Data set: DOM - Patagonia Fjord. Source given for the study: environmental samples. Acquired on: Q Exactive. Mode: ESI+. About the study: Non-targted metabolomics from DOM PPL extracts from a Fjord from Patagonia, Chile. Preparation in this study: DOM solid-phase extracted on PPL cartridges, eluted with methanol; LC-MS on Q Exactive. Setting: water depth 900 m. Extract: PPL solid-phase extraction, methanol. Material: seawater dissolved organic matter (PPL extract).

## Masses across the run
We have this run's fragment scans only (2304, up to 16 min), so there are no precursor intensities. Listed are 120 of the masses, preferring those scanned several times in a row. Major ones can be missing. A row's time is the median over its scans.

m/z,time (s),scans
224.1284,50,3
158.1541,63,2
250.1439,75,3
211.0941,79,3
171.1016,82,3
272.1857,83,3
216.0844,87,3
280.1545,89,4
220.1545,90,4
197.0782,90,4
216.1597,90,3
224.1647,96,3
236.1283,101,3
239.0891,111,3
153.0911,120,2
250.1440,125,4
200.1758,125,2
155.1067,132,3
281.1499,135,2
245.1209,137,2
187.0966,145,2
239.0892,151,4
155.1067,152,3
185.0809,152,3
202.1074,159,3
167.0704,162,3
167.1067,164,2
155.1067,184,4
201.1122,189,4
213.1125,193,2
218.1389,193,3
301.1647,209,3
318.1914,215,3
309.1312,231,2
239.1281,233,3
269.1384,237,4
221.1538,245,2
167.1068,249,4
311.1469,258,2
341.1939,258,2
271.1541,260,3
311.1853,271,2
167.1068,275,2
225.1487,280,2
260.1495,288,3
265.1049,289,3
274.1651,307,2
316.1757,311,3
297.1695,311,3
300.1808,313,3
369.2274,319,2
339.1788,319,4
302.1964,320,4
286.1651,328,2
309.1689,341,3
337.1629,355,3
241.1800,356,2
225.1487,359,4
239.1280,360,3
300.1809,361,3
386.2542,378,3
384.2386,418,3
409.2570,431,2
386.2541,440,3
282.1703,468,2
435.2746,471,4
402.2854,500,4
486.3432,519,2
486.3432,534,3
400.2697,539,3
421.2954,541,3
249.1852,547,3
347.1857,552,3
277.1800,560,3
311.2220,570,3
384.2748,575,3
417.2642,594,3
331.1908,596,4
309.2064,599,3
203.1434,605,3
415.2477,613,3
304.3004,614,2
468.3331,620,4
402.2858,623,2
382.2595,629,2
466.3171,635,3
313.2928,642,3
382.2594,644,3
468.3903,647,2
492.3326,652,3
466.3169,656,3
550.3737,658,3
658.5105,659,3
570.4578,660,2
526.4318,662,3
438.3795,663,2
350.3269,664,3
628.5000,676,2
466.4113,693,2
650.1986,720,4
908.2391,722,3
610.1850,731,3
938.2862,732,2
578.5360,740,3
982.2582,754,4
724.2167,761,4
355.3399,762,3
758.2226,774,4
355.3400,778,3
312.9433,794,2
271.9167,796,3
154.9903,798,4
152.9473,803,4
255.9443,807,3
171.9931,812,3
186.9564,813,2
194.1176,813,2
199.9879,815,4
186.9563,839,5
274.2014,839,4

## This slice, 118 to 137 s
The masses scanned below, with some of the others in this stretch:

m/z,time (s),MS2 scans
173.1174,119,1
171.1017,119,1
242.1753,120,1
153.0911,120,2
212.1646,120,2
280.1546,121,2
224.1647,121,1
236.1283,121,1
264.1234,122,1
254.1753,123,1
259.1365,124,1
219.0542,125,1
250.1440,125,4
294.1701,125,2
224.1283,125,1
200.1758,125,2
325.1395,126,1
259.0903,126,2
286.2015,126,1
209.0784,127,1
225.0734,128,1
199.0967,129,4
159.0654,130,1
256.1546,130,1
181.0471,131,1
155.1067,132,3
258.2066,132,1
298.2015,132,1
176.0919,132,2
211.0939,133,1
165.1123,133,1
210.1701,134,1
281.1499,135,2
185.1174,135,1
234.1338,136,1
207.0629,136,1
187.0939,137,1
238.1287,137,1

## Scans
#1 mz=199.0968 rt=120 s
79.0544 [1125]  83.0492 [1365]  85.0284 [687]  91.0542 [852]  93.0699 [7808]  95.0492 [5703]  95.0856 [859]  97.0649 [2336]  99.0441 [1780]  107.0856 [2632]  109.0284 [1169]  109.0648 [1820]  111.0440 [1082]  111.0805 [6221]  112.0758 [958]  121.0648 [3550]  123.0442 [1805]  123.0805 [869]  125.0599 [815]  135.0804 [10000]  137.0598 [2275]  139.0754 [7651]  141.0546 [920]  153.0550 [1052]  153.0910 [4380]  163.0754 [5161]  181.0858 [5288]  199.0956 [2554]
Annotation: C10H15O4+; most likely C10H14O4 as [M+H]+. No structure assigned. (p = 0.86).
Peaks: 79.0544 = C6H7+; 83.0492 = C5H7O+; 85.0284 = C4H5O2+; 91.0542 = C7H7+; 93.0699 = C7H9+; 95.0492 = C6H7O+; 95.0856 = C7H11+; 97.0649 = C6H9O+; 99.0441 = C5H7O2+; 107.0856 = C8H11+; 109.0284 = C6H5O2+; 109.0648 = C7H9O+; 111.0440 = C6H7O2+; 111.0805 = C7H11O+; 123.0442 = C7H7O2+; 125.0599 = C7H9O2+; 137.0598 = C8H9O2+; 139.0754 = C8H11O2+; 141.0546 = C7H9O3+; 153.0550 = C8H9O3+; 153.0910 = C9H13O2+; 163.0754 = C10H11O2+; 181.0858 = C10H13O3+; 199.0956 = precursor

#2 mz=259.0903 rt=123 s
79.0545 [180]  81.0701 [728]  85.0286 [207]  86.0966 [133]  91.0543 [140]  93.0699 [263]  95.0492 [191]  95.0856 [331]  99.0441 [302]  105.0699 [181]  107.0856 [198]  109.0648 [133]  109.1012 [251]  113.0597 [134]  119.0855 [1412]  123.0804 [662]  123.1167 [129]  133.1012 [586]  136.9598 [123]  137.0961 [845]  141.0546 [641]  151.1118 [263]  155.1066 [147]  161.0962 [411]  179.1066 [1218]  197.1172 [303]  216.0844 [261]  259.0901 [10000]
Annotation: Neutral losses: HNCO to 216.0844. By mass alone: 119.0855 C9H11+, 107.0856 C8H11+, 105.0699 C8H9+, 99.0441 C5H7O2+, 95.0492 C6H7O+, 93.0699 C7H9+, 91.0543 C7H7+, 85.0286 C4H5O2+, 81.0701 C6H9+, 79.0545 C6H7+. No confident formula. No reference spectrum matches.

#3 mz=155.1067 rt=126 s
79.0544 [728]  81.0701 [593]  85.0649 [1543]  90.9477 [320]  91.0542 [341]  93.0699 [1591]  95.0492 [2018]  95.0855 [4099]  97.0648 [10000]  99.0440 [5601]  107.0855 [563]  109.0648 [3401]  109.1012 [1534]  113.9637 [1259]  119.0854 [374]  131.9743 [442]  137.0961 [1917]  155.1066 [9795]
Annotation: C9H15O2+; most likely C9H14O2 as [M+H]+. No structure assigned. (p = 0.96).
Peaks: 79.0544 = C6H7+; 81.0701 = C6H9+; 85.0649 = C5H9O+; 93.0699 = C7H9+; 95.0492 = C6H7O+; 95.0855 = C7H11+; 97.0648 = C6H9O+; 99.0440 = C5H7O2+; 107.0855 = C8H11+; 109.0648 = C7H9O+; 109.1012 = C8H13+; 137.0961 = C9H13O+; 155.1066 = precursor
Ranked candidates for C9H14O2 [M+H]+: 4-Oxo-2-nonenal, CCCCCC(=O)C=CC=O (0.09); 3Z-Nonen-2,5-dione, CCCCC(=O)C=CC(C)=O (0.06); 5-pentyl-3H-furan-2-one, CCCCCC1=CCC(=O)O1 (0.05); (5-butylfuran-2-yl)methanol, CCCCc1ccc(CO)o1 (0.03); none of these (0.77)

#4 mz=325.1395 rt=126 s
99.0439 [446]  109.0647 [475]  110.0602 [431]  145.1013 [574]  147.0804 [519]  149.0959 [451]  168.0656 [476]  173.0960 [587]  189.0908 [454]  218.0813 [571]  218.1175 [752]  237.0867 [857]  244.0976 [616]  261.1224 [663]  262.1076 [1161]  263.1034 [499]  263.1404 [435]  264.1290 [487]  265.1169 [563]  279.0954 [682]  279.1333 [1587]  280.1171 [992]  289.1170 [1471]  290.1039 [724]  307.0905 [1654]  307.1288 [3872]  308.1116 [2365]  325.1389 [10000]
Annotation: C15H21N2O6+; most likely C15H20N2O6 as [M+H]+. No structure assigned. (p = 0.73).
Peaks: 99.0439 = C5H7O2+; 109.0647 = C7H9O+; 110.0602 = C6H8NO+; 147.0804 = C10H11O+; 168.0656 = C8H10NO3+; 173.0960 = C12H13O+; 189.0908 = C12H13O2+; 218.0813 = C12H12NO3+; 218.1175 = C13H16NO2+; 237.0867 = C11H13N2O4+; 244.0976 = C14H14NO3+; 261.1224 = C14H17N2O3+; 262.1076 = C14H16NO4+; 263.1034 = C13H15N2O4+; 279.1333 = C14H19N2O4+; 280.1171 = C14H18NO5+; 307.1288 = C15H19N2O5+; 325.1389 = precursor

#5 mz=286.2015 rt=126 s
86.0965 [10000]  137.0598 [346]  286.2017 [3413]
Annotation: Ion formula C15H28NO4+; adduct and structure open. (p = 0.99).
Peaks: 86.0965 = C5H12N+; 286.2017 = precursor

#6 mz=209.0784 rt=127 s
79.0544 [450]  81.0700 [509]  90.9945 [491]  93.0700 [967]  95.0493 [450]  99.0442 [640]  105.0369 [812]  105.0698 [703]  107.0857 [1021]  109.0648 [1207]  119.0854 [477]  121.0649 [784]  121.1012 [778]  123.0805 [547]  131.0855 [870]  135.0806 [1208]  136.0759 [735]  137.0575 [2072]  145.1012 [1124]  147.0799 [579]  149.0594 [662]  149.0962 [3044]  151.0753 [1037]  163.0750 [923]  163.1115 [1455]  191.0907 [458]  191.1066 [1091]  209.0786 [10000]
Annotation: Tentative composition C9H14NaO4+. (p = 0.59).
Peaks: 79.0544 = C6H7+; 81.0700 = C6H9+; 93.0700 = C7H9+; 95.0493 = C6H7O+; 99.0442 = C5H7O2+; 105.0698 = C8H9+; 107.0857 = C8H11+; 109.0648 = C7H9O+; 137.0575 = C6H10NaO2+; 149.0594 = C9H9O2+; 151.0753 = C9H11O2+; 209.0786 = precursor

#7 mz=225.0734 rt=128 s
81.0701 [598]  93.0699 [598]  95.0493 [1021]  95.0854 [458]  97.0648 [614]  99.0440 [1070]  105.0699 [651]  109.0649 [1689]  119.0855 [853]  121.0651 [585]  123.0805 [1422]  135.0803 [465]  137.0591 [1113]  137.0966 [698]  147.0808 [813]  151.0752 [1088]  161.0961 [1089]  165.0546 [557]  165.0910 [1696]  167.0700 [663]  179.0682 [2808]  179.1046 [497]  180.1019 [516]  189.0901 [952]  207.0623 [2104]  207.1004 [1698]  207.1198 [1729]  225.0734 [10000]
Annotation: C9H14NaO5+; most likely C9H14O5 as [M+Na]+. No structure assigned. (p = 0.80).
Peaks: 81.0701 = C6H9+; 93.0699 = C7H9+; 95.0493 = C6H7O+; 95.0854 = C7H11+; 97.0648 = C6H9O+; 99.0440 = C5H7O2+; 105.0699 = C8H9+; 109.0649 = C7H9O+; 137.0591 = C8H9O2+; 151.0752 = C9H11O2+; 165.0546 = C9H9O3+; 167.0700 = C9H11O3+; 179.0682 = C8H12NaO3+; 207.0623 = C9H12NaO4+; 225.0734 = precursor

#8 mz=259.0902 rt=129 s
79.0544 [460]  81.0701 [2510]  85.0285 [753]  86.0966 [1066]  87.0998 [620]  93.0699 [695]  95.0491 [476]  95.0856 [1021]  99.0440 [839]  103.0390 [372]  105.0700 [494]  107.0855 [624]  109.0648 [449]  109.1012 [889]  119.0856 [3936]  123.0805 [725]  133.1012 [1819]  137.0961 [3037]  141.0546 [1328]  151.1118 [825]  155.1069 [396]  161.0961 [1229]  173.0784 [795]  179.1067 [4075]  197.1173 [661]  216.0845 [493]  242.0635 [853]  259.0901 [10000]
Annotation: Neutral losses: NH3 to 242.0635, HNCO to 216.0845. By mass alone: 119.0856 C9H11+, 107.0855 C8H11+, 105.0700 C8H9+, 103.0390 C4H7O3+, 99.0440 C5H7O2+, 95.0856 C7H11+, 95.0491 C6H7O+, 93.0699 C7H9+, 85.0285 C4H5O2+, 81.0701 C6H9+, 79.0544 C6H7+. No confident formula. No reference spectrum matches.

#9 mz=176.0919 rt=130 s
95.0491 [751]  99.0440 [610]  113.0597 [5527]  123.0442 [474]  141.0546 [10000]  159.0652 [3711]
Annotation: C7H14NO4+; most likely C7H10O4 as [M+NH4]+. No structure assigned. (p = 0.94).
Peaks: 95.0491 = C6H7O+; 99.0440 = C5H7O2+; 113.0597 = C6H9O2+; 123.0442 = C7H7O2+; 141.0546 = C7H9O3+; 159.0652 = C7H11O4+

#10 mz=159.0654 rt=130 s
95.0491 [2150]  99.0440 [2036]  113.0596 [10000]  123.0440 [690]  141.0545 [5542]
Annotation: Appears at about the same time as scan 9, and together they fit one molecule, C7H10O4, as [M+NH4]+ there and [M+H]+ here. So this ion is probably C7H11O4+.
Peaks: 95.0491 = C6H7O+; 99.0440 = C5H7O2+; 113.0596 = C6H9O2+; 123.0440 = C7H7O2+; 141.0545 = C7H9O3+

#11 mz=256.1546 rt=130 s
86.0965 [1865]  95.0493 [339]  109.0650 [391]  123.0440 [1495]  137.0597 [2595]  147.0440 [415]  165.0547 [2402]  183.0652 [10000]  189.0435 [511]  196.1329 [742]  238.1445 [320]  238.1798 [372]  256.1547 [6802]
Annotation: Ion formula C13H22NO4+; adduct and structure open. (p = 0.99).
Peaks: 86.0965 = C5H12N+; 123.0440 = C7H7O2+; 137.0597 = C8H9O2+; 183.0652 = C9H11O4+; 196.1329 = C11H18NO2+; 256.1547 = precursor

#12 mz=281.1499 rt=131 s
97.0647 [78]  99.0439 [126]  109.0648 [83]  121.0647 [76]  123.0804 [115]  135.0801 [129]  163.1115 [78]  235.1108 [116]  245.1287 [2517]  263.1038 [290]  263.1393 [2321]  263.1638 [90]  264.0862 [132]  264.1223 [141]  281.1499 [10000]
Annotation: Ion formula C14H21N2O4+; adduct and structure open. (p = 0.99).
Peaks: 99.0439 = C5H7O2+; 245.1287 = C14H17N2O2+; 263.1393 = C14H19N2O3+; 264.1223 = C14H18NO4+; 281.1499 = precursor
Ranked candidates for C14H20N2O4 [M+H]+: NCCCC(NC(Cc1ccccc1)C(=O)O)C(=O)O (0.16); 2,5-bis(propylamino)terephthalic acid, CCCNc1cc(C(=O)O)c(NCCC)cc1C(=O)O (0.09); none of these (0.75)

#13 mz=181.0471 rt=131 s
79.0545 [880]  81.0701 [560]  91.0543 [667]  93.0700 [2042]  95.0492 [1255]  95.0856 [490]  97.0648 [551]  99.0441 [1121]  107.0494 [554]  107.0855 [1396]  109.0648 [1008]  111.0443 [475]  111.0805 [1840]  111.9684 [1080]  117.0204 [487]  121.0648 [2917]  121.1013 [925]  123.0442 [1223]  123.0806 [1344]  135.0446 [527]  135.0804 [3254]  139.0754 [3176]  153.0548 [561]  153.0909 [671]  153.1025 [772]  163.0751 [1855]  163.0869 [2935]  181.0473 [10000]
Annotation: Appears at about the same time as scan 9, and the two masses fit one molecule, C7H10O4, as [M+NH4]+ there and [M+Na]+ here. That would make the ion C7H10NaO4+.

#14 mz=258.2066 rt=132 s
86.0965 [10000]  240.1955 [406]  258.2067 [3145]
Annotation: Ion formula C14H28NO3+; adduct and structure open. (p = 0.99).
Peaks: 86.0965 = C5H12N+; 240.1955 = C14H26NO2+; 258.2067 = precursor

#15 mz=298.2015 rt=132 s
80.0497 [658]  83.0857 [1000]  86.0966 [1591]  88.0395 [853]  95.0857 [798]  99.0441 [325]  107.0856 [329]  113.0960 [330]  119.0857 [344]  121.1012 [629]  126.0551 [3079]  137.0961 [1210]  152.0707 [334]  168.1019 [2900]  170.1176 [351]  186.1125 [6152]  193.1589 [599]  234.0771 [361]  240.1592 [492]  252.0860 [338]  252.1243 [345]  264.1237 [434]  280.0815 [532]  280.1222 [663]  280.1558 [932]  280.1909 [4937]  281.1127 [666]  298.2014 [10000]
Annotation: Ion formula C16H28NO4+; adduct and structure open. (p = 1.00).
Peaks: 80.0497 = C5H6N+; 83.0857 = C6H11+; 86.0966 = C5H12N+; 88.0395 = C3H6NO2+; 95.0857 = C7H11+; 99.0441 = C5H7O2+; 107.0856 = C8H11+; 113.0960 = C7H13O+; 119.0857 = C9H11+; 126.0551 = C6H8NO2+; 137.0961 = C9H13O+; 152.0707 = C8H10NO2+; 168.1019 = C9H14NO2+; 170.1176 = C9H16NO2+; 186.1125 = C9H16NO3+; 193.1589 = C13H21O+; 240.1592 = C13H22NO3+; 280.1909 = C16H26NO3+; 298.2014 = precursor

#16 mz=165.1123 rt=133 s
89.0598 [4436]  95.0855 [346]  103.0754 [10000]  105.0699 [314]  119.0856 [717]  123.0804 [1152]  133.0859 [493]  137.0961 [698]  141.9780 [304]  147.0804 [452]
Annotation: [M+H]+ of C7H16O4, probably Triethylene glycol monomethyl ether, COCCOCCOCCO. (p = 0.73).
Peaks: 89.0598 = C4H9O2+; 103.0754 = C5H11O2+ (piece *CCOCCOC)
Ranked candidates for C7H16O4 [M+H]+: Triethylene glycol monomethyl ether, COCCOCCOCCO (0.73); none of these (0.27)

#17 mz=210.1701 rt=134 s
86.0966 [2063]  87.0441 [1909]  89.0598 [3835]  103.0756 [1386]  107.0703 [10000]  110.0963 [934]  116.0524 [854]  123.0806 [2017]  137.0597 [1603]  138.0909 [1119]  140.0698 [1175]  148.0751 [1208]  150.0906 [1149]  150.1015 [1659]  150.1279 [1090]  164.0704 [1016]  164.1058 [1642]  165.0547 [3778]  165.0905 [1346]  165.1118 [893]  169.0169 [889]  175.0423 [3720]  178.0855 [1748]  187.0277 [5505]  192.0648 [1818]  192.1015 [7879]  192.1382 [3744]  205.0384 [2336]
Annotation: By mass alone: 107.0703 C4H11O3+. No confident formula. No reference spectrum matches.

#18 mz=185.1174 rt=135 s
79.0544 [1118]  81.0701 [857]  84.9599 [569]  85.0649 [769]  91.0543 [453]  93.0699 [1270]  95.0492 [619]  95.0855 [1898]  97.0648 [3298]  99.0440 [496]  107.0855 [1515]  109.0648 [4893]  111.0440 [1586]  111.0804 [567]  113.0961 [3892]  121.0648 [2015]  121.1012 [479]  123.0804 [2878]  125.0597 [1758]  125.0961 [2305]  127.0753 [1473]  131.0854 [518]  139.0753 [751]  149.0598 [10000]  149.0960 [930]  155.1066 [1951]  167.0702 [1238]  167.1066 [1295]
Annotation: C10H17O3+; most likely C10H16O3 as [M+H]+. No structure assigned. (p = 0.78).
Peaks: 79.0544 = C6H7+; 81.0701 = C6H9+; 85.0649 = C5H9O+; 91.0543 = C7H7+; 93.0699 = C7H9+; 95.0492 = C6H7O+; 95.0855 = C7H11+; 97.0648 = C6H9O+; 99.0440 = C5H7O2+; 107.0855 = C8H11+; 109.0648 = C7H9O+; 111.0440 = C6H7O2+; 111.0804 = C7H11O+; 113.0961 = C7H13O+; 125.0597 = C7H9O2+; 127.0753 = C7H11O2+; 131.0854 = C10H11+; 139.0753 = C8H11O2+; 155.1066 = C9H15O2+; 167.1066 = C10H15O2+

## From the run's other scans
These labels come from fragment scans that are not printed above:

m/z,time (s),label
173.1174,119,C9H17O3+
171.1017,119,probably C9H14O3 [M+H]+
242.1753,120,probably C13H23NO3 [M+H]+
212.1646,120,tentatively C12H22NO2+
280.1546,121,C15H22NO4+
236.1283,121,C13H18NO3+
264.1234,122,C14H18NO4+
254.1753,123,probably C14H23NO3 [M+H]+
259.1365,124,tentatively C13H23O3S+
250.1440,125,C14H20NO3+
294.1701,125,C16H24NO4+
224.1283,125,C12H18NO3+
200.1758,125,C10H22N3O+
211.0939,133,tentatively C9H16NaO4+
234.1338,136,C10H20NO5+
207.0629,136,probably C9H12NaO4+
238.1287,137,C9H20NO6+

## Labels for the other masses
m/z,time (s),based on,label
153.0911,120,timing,probably [M+H-H2O]+ of the molecule that gives 171.1017 (C9H14O3)
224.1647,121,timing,probably [M+H-H2O]+ of the molecule that gives 242.1753 (C13H23NO3)
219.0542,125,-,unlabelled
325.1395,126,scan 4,probably C15H20N2O6 [M+H]+
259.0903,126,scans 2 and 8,unlabelled
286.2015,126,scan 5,C15H28NO4+
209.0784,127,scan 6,tentatively C9H14NaO4+
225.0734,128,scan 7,probably C9H14O5 [M+Na]+
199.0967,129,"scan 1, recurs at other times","probably C10H14O4 [M+H]+ (perhaps background, or a peak's tail)"
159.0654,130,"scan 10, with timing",probably [M+H]+ of the molecule that gives 176.0919 (C7H10O4)
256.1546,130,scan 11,C13H22NO4+
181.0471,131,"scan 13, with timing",probably [M+Na]+ of the molecule that gives 176.0919 (C7H10O4)
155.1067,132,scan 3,probably C9H14O2 [M+H]+
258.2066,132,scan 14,C14H28NO3+
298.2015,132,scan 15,C16H28NO4+
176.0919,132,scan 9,probably C7H10O4 [M+NH4]+
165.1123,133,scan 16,"likely Triethylene glycol monomethyl ether, C7H16O4 [M+H]+, usually a lab contaminant"
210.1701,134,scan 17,unlabelled
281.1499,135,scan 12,C14H21N2O4+
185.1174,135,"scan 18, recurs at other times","probably C10H16O3 [M+H]+ (perhaps background, or a peak's tail)"
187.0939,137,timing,"probably [M+Na]+ of the molecule that gives 165.1123 (likely Triethylene glycol monomethyl ether), usually a lab contaminant"

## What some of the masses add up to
- At 119 s, 2 masses probably come from one molecule, C9H14O3: 171.1017 [M+H]+ and 153.0911 [M+H-H2O]+.
- At 120 s, 2 masses probably come from one molecule, C13H23NO3: 242.1753 [M+H]+ and 224.1647 [M+H-H2O]+.
- At 132 s, 3 masses probably come from one molecule, C7H10O4: 176.0919 [M+NH4]+, 159.0654 [M+H]+ and 181.0471 [M+Na]+.
- At 133 s, 2 masses probably come from one molecule, likely Triethylene glycol monomethyl ether (C7H16O4), usually a lab contaminant: 165.1123 [M+H]+ and 187.0939 [M+Na]+.